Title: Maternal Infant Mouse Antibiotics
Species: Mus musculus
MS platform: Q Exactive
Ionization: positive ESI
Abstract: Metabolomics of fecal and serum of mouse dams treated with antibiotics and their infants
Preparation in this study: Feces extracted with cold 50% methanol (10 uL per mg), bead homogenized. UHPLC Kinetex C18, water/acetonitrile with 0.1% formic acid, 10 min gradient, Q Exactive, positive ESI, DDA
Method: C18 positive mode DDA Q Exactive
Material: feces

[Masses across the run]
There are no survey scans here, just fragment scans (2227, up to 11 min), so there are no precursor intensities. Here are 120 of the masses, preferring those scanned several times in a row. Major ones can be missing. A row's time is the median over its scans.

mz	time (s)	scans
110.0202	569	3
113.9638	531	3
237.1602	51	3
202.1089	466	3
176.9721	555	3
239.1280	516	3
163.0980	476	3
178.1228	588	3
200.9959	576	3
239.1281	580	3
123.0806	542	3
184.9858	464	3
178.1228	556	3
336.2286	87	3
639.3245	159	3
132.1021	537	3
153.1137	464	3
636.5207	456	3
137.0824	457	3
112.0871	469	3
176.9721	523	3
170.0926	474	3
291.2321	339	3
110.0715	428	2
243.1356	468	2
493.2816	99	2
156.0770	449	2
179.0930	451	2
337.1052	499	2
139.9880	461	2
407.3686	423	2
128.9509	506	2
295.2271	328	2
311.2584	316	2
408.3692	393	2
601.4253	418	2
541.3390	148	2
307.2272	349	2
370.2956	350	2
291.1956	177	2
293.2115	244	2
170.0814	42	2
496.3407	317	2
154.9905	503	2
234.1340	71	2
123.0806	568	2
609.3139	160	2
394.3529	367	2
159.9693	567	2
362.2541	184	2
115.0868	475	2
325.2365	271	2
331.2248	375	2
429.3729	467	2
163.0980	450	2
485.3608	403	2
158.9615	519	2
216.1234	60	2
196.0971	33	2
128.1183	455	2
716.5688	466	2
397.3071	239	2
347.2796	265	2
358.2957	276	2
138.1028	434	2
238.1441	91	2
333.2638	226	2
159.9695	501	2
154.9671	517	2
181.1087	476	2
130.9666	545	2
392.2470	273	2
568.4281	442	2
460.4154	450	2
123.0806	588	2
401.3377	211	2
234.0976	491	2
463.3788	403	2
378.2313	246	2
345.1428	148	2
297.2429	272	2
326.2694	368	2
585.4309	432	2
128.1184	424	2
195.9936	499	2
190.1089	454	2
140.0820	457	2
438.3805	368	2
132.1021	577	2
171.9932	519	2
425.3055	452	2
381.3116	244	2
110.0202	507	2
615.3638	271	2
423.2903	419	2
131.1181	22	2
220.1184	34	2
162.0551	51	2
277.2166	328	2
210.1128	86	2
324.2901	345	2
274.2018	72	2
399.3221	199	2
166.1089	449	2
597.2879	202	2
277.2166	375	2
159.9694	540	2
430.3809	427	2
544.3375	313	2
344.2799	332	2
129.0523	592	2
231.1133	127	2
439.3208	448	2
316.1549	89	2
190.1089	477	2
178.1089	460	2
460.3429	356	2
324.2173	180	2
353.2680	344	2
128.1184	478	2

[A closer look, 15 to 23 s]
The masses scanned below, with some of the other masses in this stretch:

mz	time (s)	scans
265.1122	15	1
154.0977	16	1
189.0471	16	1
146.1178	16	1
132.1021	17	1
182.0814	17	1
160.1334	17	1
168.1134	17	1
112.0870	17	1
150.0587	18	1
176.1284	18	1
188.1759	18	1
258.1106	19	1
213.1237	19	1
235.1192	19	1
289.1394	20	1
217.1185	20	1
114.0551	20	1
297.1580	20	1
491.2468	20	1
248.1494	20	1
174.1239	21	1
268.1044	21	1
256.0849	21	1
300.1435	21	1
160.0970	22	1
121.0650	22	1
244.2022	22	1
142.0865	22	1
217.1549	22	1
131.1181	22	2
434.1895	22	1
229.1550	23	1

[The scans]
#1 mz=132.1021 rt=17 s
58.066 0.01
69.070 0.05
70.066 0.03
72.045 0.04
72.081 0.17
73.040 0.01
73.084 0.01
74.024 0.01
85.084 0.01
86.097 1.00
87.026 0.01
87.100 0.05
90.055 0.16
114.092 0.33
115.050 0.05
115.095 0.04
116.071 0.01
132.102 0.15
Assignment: The ion is C6H14NO2+. (p = 1.00).
Annotated peaks:
- m/z 69.070 C5H9+ (loss of CH5NO2)
- m/z 72.045 C3H6NO+ (loss of C3H8O)
- m/z 72.081 C4H10N+ (loss of C2H4O2)
- m/z 86.097 C5H12N+ (loss of CH2O2)
- m/z 90.055 C3H8NO2+ (loss of C3H6)
- m/z 114.092 C6H12NO+ (loss of H2O)
- m/z 132.102 precursor

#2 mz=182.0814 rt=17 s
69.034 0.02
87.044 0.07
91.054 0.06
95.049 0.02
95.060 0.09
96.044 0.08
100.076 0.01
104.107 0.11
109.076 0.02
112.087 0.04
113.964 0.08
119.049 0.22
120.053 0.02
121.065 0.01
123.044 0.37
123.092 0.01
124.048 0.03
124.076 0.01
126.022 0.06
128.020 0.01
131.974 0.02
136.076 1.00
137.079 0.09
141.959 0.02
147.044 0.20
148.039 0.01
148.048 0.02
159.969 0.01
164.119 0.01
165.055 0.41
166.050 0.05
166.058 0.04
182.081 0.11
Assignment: [M+H]+ of C9H11NO3. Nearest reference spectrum Tyrosine, NC(Cc1ccc(O)cc1)C(=O)O; the fit is partial, so an isomer is as likely.
Annotated peaks:
- m/z 91.054 C7H7+ (loss of C2H5NO3)
- m/z 95.049 C6H7O+ (loss of C3H5NO2)
- m/z 119.049 C8H7O+ (loss of CH5NO2)
- m/z 121.065 C8H9O+ (loss of CH3NO2)
- m/z 123.044 C7H7O2+ (loss of C2H5NO)
- m/z 136.076 C8H10NO+ (loss of CH2O2)
- m/z 147.044 C9H7O2+ (loss of H2O + NH3)
- m/z 165.055 C9H9O3+ (loss of NH3)
- m/z 182.081 precursor

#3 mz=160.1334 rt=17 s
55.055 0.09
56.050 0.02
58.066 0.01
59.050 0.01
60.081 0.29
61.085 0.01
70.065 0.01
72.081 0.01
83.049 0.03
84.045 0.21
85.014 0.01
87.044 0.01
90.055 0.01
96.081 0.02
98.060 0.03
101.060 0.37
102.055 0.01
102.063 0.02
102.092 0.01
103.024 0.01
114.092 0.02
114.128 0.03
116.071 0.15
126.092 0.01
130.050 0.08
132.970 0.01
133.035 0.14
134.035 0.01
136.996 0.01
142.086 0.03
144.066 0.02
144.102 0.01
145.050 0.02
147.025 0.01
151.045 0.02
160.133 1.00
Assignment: The ion is C8H18NO2+. (p = 1.00).
Annotated peaks:
- m/z 55.055 C4H7+
- m/z 56.050 C3H6N+
- m/z 60.081 C3H10N+
- m/z 83.049 C5H7O+
- m/z 84.045 C4H6NO+
- m/z 96.081 C6H10N+
- m/z 98.060 C5H8NO+
- m/z 101.060 C5H9O2+ (loss of C3H9N)
- m/z 114.092 C6H12NO+ (loss of C2H6O)
- m/z 114.128 C7H16N+ (loss of CH2O2)
- m/z 116.071 C5H10NO2+ (loss of C3H8)
- m/z 160.133 precursor

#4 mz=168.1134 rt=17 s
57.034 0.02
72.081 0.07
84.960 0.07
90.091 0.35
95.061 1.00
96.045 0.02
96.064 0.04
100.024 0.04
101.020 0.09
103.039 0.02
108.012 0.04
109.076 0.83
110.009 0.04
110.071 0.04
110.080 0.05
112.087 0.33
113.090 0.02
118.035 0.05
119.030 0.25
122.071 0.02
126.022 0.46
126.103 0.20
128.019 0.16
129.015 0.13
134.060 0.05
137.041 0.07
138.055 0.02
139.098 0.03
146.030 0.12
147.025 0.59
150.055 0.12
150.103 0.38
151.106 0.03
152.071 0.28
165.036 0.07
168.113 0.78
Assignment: Ion C8H14N3O+, likely [M+H]+ of C8H13N3O; structure open. (p = 0.83).
Annotated peaks:
- m/z 72.081 C4H10N+ (loss of C4H4N2O)
- m/z 90.091 C4H12NO+ (loss of C4H2N2)
- m/z 95.061 C5H7N2+ (loss of C3H7NO)
- m/z 109.076 C6H9N2+ (loss of C2H5NO)
- m/z 112.087 C5H10N3+ (loss of C3H4O)
- m/z 126.103 C6H12N3+ (loss of C2H2O)
- m/z 150.103 C8H12N3+ (loss of H2O)
- m/z 168.113 precursor

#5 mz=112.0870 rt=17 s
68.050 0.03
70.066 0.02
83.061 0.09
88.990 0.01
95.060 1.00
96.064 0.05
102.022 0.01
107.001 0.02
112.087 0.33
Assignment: The ion is C5H10N3+. Possibly formed in the source. (p = 1.00).
Annotated peaks:
- m/z 83.061 C4H7N2+ (loss of CH3N)
- m/z 95.060 C5H7N2+ (loss of NH3)
- m/z 112.087 precursor

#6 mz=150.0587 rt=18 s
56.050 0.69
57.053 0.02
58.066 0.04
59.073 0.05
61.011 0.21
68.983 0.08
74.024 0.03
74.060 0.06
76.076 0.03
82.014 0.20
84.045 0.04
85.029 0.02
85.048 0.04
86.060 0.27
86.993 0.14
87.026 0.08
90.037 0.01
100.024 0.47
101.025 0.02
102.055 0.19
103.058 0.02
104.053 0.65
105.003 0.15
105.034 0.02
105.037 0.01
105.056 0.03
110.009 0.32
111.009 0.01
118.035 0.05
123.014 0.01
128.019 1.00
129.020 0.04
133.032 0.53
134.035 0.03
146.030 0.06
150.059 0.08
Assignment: Best structure, with high confidence: Methionine, CSCCC(N)C(=O)O (C5H11NO2S, [M+H]+). (p = 0.92).
Annotated peaks:
- m/z 56.050 C3H6N+ (loss of C2H6O2S)
- m/z 61.011 C2H5S+ (loss of C3H7NO2)
- m/z 74.060 C3H8NO+ (loss of C2H4OS)
- m/z 86.060 C4H8NO+ (loss of CH4OS)
- m/z 87.026 C4H7S+ (loss of CH5NO2)
- m/z 102.055 C4H8NO2+ (loss of CH4S)
- m/z 104.053 C4H10NS+ (loss of CH2O2)
- m/z 133.032 C5H9O2S+ (loss of NH3)
- m/z 150.059 precursor
Candidates for C5H11NO2S [M+H]+, with the chance of each:
- Methionine, CSCCC(N)C(=O)O (92%)
- other (8%)

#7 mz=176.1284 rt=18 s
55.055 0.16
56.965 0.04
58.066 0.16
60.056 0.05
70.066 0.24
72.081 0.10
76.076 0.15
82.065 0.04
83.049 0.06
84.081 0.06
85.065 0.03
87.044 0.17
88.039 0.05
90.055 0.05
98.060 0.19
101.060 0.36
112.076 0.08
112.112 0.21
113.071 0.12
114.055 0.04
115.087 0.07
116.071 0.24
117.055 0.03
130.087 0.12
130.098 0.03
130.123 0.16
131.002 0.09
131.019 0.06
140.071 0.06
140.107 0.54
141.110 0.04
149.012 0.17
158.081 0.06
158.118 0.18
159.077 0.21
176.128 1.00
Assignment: [M+H]+ of C8H17NO3; best candidate, uncertain: 5-(2-hydroxypropylamino)pentanoic acid, CC(O)CNCCCCC(=O)O. (p = 0.60).
Annotated peaks:
- m/z 55.055 C4H7+
- m/z 58.066 C3H8N+
- m/z 70.066 C4H8N+
- m/z 72.081 C4H10N+
- m/z 76.076 C3H10NO+
- m/z 82.065 C5H8N+
- m/z 83.049 C5H7O+
- m/z 84.081 C5H10N+ (loss of C3H8O3)
- m/z 85.065 C5H9O+ (loss of C3H9NO2)
- m/z 87.044 C4H7O2+ (loss of C4H11NO)
- m/z 88.039 C3H6NO2+ (loss of C5H12O)
- m/z 90.055 C3H8NO2+ (loss of C5H10O)
- m/z 98.060 C5H8NO+
- m/z 101.060 C5H9O2+ (loss of C3H9NO)
- m/z 112.076 C6H10NO+
- m/z 112.112 C7H14N+ (loss of CH2O2 + H2O)
- m/z 114.055 C5H8NO2+
- m/z 116.071 C5H10NO2+ (loss of C3H8O)
- m/z 117.055 C5H9O3+ (loss of C3H9N)
- m/z 130.087 C6H12NO2+ (loss of C2H6O)
- m/z 130.123 C7H16NO+ (loss of CH2O2)
- m/z 140.107 C8H14NO+ (loss of 2 H2O)
- m/z 158.118 C8H16NO2+ (loss of H2O)
- m/z 176.128 precursor
Candidates for C8H17NO3 [M+H]+, with the chance of each:
- 5-(2-hydroxypropylamino)pentanoic acid, CC(O)CNCCCCC(=O)O (60%)
- 5-(3-hydroxypropylamino)pentanoic acid, O=C(O)CCCCNCCCO (9%)
- other (31%)

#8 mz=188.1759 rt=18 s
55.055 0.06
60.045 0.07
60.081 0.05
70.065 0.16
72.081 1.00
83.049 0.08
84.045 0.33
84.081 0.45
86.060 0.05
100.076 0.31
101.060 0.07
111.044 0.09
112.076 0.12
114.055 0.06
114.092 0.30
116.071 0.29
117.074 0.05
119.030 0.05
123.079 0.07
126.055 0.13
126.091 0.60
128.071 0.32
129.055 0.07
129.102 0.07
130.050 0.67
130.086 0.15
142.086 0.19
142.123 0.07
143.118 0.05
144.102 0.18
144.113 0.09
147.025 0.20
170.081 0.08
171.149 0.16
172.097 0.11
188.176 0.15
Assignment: Ion C9H22N3O+, likely [M+H]+ of C9H21N3O; structure open.

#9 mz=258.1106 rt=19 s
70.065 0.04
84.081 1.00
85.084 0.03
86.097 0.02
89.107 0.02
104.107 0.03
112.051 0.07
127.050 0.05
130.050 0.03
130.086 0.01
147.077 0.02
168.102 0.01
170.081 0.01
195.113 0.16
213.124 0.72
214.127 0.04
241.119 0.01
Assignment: The ion is C8H21NO6P+. This scan alone may not settle the call. (p = 0.98).
Annotated peaks:
- m/z 70.065 C4H8N+
- m/z 84.081 C5H10N+

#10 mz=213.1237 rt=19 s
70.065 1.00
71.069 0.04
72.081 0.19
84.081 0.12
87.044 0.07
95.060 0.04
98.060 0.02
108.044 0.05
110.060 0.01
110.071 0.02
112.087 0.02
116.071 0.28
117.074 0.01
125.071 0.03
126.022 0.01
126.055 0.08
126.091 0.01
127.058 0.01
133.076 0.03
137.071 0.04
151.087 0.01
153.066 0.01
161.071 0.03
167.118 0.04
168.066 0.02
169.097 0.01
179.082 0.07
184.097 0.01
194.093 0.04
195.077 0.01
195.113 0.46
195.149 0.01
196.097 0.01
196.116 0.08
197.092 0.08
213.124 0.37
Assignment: The ion is C10H17N2O3+. (p = 0.98). Likely class: Carboxylic acids and derivatives. This scan alone may not settle the call.
Annotated peaks:
- m/z 70.065 C4H8N+
- m/z 72.081 C4H10N+
- m/z 84.081 C5H10N+
- m/z 87.044 C4H7O2+
- m/z 95.060 C5H7N2+
- m/z 108.044 C6H6NO+
- m/z 116.071 C5H10NO2+ (loss of C5H7NO)
- m/z 126.055 C6H8NO2+ (loss of C4H9NO)
- m/z 167.118 C9H15N2O+ (loss of CH2O2)
- m/z 179.082 C9H11N2O2+
- m/z 195.113 C10H15N2O2+ (loss of H2O)
- m/z 197.092 C9H13N2O3+ (loss of CH4)
- m/z 213.124 precursor

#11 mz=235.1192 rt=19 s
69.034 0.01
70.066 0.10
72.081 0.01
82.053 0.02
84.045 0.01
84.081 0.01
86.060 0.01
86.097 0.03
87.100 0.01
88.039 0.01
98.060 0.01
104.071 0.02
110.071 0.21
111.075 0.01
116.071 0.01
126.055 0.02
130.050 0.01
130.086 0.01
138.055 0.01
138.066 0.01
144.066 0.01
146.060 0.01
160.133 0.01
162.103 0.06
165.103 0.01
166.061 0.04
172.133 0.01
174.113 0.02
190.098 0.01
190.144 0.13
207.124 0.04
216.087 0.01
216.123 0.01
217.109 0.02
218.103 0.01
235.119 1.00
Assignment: [M+H]+ of C11H14N4O2, probably Cyclo(his-pro), O=C1C(Cc2cnc[nH]2)N=C(O)C2CCCN12. (p = 0.86).
Annotated peaks:
- m/z 69.034 C4H5O+
- m/z 70.066 C4H8N+ pyrrolinium (proline/pyrrolidine immonium)
- m/z 72.081 C4H10N+
- m/z 84.045 C4H6NO+
- m/z 84.081 C5H10N+
- m/z 86.060 C4H8NO+
- m/z 86.097 C5H12N+
- m/z 88.039 C3H6NO2+
- m/z 104.071 C4H10NO2+
- m/z 110.071 C5H8N3+ histidine immonium
- m/z 126.055 C6H8NO2+
- m/z 138.055 C7H8NO2+ (loss of C4H7N3)
- m/z 138.066 C6H8N3O+ (loss of C5H7NO)
- m/z 162.103 C9H12N3+ (loss of C2H3NO2)
- m/z 166.061 C7H8N3O2+ (loss of C4H7N)
- m/z 190.098 C10H12N3O+ (loss of CH3NO)
- m/z 207.124 C10H15N4O+ (loss of CO)
- m/z 217.109 C11H13N4O+ (loss of H2O)
- m/z 235.119 precursor
Candidates for C11H14N4O2 [M+H]+, with the chance of each:
- Cyclo(his-pro), O=C1C(Cc2cnc[nH]2)N=C(O)C2CCCN12 (86%)
- other (14%)

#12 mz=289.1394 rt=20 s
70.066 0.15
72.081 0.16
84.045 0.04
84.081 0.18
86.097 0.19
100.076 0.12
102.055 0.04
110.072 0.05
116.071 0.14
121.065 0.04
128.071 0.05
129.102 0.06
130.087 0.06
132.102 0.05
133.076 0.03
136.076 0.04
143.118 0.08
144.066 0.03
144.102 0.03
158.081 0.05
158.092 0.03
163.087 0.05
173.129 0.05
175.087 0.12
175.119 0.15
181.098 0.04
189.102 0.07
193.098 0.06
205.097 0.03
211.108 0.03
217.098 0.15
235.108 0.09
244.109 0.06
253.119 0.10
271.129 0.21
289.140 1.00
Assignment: Ion C12H21N2O6+, likely [M+H]+ of C12H20N2O6; structure open. (p = 0.76).
Annotated peaks:
- m/z 70.066 C4H8N+
- m/z 72.081 C4H10N+
- m/z 84.045 C4H6NO+
- m/z 84.081 C5H10N+
- m/z 86.097 C5H12N+
- m/z 100.076 C5H10NO+
- m/z 102.055 C4H8NO2+
- m/z 116.071 C5H10NO2+
- m/z 121.065 C8H9O+
- m/z 128.071 C6H10NO2+
- m/z 129.102 C6H13N2O+
- m/z 130.087 C6H12NO2+
- m/z 132.102 C6H14NO2+
- m/z 133.076 C8H9N2+
- m/z 136.076 C8H10NO+
- m/z 143.118 C7H15N2O+
- m/z 144.066 C6H10NO3+
- m/z 144.102 C7H14NO2+
- m/z 158.081 C7H12NO3+
- m/z 163.087 C9H11N2O+
- m/z 173.129 C8H17N2O2+
- m/z 175.087 C10H11N2O+
- m/z 181.098 C9H13N2O2+
- m/z 189.102 C11H13N2O+
- m/z 193.098 C10H13N2O2+
- m/z 205.097 C11H13N2O2+
- m/z 211.108 C10H15N2O3+ (loss of C2H6O3)
- m/z 217.098 C12H13N2O2+
- m/z 235.108 C12H15N2O3+ (loss of 3 H2O)
- m/z 253.119 C12H17N2O4+ (loss of 2 H2O)
- m/z 271.129 C12H19N2O5+ (loss of H2O)
- m/z 289.140 precursor

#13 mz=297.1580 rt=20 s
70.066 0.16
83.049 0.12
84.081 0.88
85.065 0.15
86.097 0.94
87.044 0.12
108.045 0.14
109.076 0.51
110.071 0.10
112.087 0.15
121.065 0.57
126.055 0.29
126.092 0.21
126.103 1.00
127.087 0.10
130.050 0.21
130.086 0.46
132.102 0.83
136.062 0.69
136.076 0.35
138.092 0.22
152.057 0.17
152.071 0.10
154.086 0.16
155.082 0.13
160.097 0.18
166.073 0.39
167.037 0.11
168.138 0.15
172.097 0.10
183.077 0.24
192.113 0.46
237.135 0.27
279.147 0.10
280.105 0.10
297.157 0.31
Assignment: Tentative composition C16H22N2NaO2+. This ion alone may not settle the call. (p = 0.81).
Annotated peaks:
- m/z 70.066 C4H8N+
- m/z 83.049 C5H7O+
- m/z 84.081 C5H10N+
- m/z 85.065 C5H9O+
- m/z 86.097 C5H12N+
- m/z 87.044 C4H7O2+
- m/z 108.045 C6H6NO+
- m/z 109.076 C6H9N2+
- m/z 121.065 C8H9O+
- m/z 126.055 C6H8NO2+
- m/z 126.092 C7H12NO+
- m/z 127.087 C6H11N2O+
- m/z 130.050 C6H7N2Na+•
- m/z 130.086 C6H12NO2+
- m/z 132.102 C6H14NO2+
- m/z 136.076 C8H10NO+
- m/z 138.092 C8H12NO+
- m/z 152.071 C8H10NO2+
- m/z 154.086 C8H12NO2+
- m/z 155.082 C7H11N2O2+
- m/z 168.138 C10H18NO+
- m/z 172.097 C9H13N2Na+•
- m/z 279.147 C16H20N2NaO+ (loss of H2O)
- m/z 297.157 precursor

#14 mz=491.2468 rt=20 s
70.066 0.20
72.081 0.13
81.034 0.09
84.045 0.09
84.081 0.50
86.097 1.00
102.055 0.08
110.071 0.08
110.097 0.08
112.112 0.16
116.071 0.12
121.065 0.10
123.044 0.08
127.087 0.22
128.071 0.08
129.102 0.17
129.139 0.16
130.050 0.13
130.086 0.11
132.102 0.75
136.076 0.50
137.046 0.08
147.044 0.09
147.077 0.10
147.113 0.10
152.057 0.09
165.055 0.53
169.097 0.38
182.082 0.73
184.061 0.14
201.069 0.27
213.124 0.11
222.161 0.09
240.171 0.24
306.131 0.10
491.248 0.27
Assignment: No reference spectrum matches. No confident formula. Fragments with one fitting formula: 169.097 C8H13N2O2+, 147.113 C6H15N2O2+, 147.077 C5H11N2O3+, 137.046 C5H5N4O+, 136.076 C8H10NO+, 132.102 C6H14NO2+, 130.086 C6H12NO2+, 130.050 C5H8NO3+, 129.139 C7H17N2+, 129.102 C6H13N2O+, 128.071 C6H10NO2+, 127.087 C6H11N2O+, 123.044 C7H7O2+, 121.065 C8H9O+, 116.071 C5H10NO2+, 112.112 C7H14N+, 110.097 C7H12N+, 110.071 C5H8N3+, 102.055 C4H8NO2+, 86.097 C5H12N+, 84.081 C5H10N+, 84.045 C4H6NO+, 81.034 C5H5O+, 72.081 C4H10N+, 70.066 C4H8N+. Possible markers: 136.076 (tyrosine immonium), 86.097 (leucine or isoleucine immonium), 84.081 (lysine or pipecolate immonium).

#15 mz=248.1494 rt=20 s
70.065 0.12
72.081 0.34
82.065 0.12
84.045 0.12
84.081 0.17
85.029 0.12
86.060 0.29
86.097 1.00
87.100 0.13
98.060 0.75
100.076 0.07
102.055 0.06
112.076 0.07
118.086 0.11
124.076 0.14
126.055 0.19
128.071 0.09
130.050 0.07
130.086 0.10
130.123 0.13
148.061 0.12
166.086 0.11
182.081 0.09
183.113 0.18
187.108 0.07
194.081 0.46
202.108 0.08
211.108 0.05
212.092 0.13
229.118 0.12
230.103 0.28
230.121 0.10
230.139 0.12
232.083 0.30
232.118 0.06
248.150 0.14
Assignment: Ion C11H22NO5+, likely [M+H]+ of C11H21NO5; structure open. (p = 0.80).
Annotated peaks:
- m/z 70.065 C4H8N+
- m/z 72.081 C4H10N+
- m/z 82.065 C5H8N+
- m/z 84.045 C4H6NO+
- m/z 84.081 C5H10N+
- m/z 85.029 C4H5O2+
- m/z 86.060 C4H8NO+
- m/z 86.097 C5H12N+
- m/z 98.060 C5H8NO+
- m/z 100.076 C5H10NO+
- m/z 102.055 C4H8NO2+
- m/z 112.076 C6H10NO+
- m/z 118.086 C5H12NO2+
- m/z 124.076 C7H10NO+
- m/z 126.055 C6H8NO2+
- m/z 128.071 C6H10NO2+
- m/z 130.050 C5H8NO3+
- m/z 130.086 C6H12NO2+
- m/z 130.123 C7H16NO+
- m/z 148.061 C5H10NO4+
- m/z 166.086 C9H12NO2+
- m/z 182.081 C9H12NO3+
- m/z 202.108 C9H16NO4+ (loss of C2H6O)
- m/z 230.139 C11H20NO4+ (loss of H2O)
- m/z 232.118 C10H18NO5+ (loss of CH4)
- m/z 248.150 precursor

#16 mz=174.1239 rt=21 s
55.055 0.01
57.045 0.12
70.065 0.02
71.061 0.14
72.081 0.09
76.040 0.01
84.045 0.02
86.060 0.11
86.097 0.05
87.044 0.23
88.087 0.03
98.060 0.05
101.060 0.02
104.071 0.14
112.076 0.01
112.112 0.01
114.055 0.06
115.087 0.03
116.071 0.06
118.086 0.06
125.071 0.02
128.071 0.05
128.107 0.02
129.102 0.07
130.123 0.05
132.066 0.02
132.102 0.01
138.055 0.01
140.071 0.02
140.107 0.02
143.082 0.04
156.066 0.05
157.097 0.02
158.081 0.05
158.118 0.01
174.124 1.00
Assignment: Ion C7H16N3O2+, likely [M+H]+ of C7H15N3O2; structure open. (p = 0.91). Likely class: Carboxylic acids and derivatives.
Annotated peaks:
- m/z 55.055 C4H7+
- m/z 57.045 C2H5N2+
- m/z 70.065 C4H8N+
- m/z 71.061 C3H7N2+
- m/z 72.081 C4H10N+
- m/z 76.040 C2H6NO2+ (loss of C5H10N2)
- m/z 84.045 C4H6NO+ (loss of C3H10N2O)
- m/z 86.060 C4H8NO+ (loss of C3H8N2O)
- m/z 86.097 C5H12N+ (loss of C2H4N2O2)
- m/z 87.044 C4H7O2+ (loss of C3H9N3)
- m/z 88.087 C3H10N3+ (loss of C4H6O2)
- m/z 98.060 C5H8NO+ (loss of C2H8N2O)
- m/z 101.060 C5H9O2+ (loss of C2H7N3)
- m/z 104.071 C4H10NO2+ (loss of C3H6N2)
- m/z 112.076 C6H10NO+ (loss of CH6N2O)
- m/z 114.055 C5H8NO2+ (loss of C2H8N2)
- m/z 115.087 C5H11N2O+ (loss of C2H5NO)
- m/z 116.071 C5H10NO2+ (loss of C2H6N2)
- m/z 118.086 C5H12NO2+ (loss of C2H4N2)
- m/z 125.071 C6H9N2O+
- m/z 128.071 C6H10NO2+ (loss of CH6N2)
- m/z 129.102 C6H13N2O+ (loss of CH3NO)
- m/z 132.102 C6H14NO2+ (loss of CH2N2)
- m/z 143.082 C6H11N2O2+ (loss of CH5N)
- m/z 157.097 C7H13N2O2+ (loss of NH3)
- m/z 174.124 precursor
Candidates for C7H15N3O2 [M+H]+, with the chance of each:
- CN=C(NC)NCCCC(=O)O (in silico) (22%)
- other (78%)

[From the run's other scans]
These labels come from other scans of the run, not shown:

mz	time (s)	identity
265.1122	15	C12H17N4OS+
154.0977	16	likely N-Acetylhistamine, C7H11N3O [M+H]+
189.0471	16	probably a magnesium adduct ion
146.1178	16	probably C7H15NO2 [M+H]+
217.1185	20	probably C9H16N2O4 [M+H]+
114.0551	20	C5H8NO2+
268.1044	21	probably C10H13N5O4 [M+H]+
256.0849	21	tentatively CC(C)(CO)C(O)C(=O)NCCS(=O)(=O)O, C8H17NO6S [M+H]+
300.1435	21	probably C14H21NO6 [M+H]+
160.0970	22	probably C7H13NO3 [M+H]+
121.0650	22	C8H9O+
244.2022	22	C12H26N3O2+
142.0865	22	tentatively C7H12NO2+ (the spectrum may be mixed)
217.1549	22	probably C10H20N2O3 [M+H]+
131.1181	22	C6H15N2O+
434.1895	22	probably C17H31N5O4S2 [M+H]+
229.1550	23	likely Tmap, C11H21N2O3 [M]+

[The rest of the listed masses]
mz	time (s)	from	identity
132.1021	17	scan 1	C6H14NO2+
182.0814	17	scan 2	tentatively Tyrosine or an isomer, C9H11NO3 [M+H]+
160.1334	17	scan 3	C8H18NO2+
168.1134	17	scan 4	probably C8H13N3O [M+H]+
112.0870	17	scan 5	C5H10N3+
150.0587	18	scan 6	Methionine, C5H11NO2S [M+H]+
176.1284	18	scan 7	tentatively 5-(2-hydroxypropylamino)pentanoic acid, C8H17NO3 [M+H]+
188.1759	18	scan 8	probably C9H21N3O [M+H]+
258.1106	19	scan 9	probably C8H21NO6P+
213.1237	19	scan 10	probably C10H17N2O3+
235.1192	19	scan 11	likely Cyclo(his-pro), C11H14N4O2 [M+H]+
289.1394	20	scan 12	probably C12H20N2O6 [M+H]+
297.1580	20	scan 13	tentatively C16H22N2NaO2+
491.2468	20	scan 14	unassigned
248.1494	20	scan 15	probably C11H21NO5 [M+H]+
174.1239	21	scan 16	probably C7H15N3O2 [M+H]+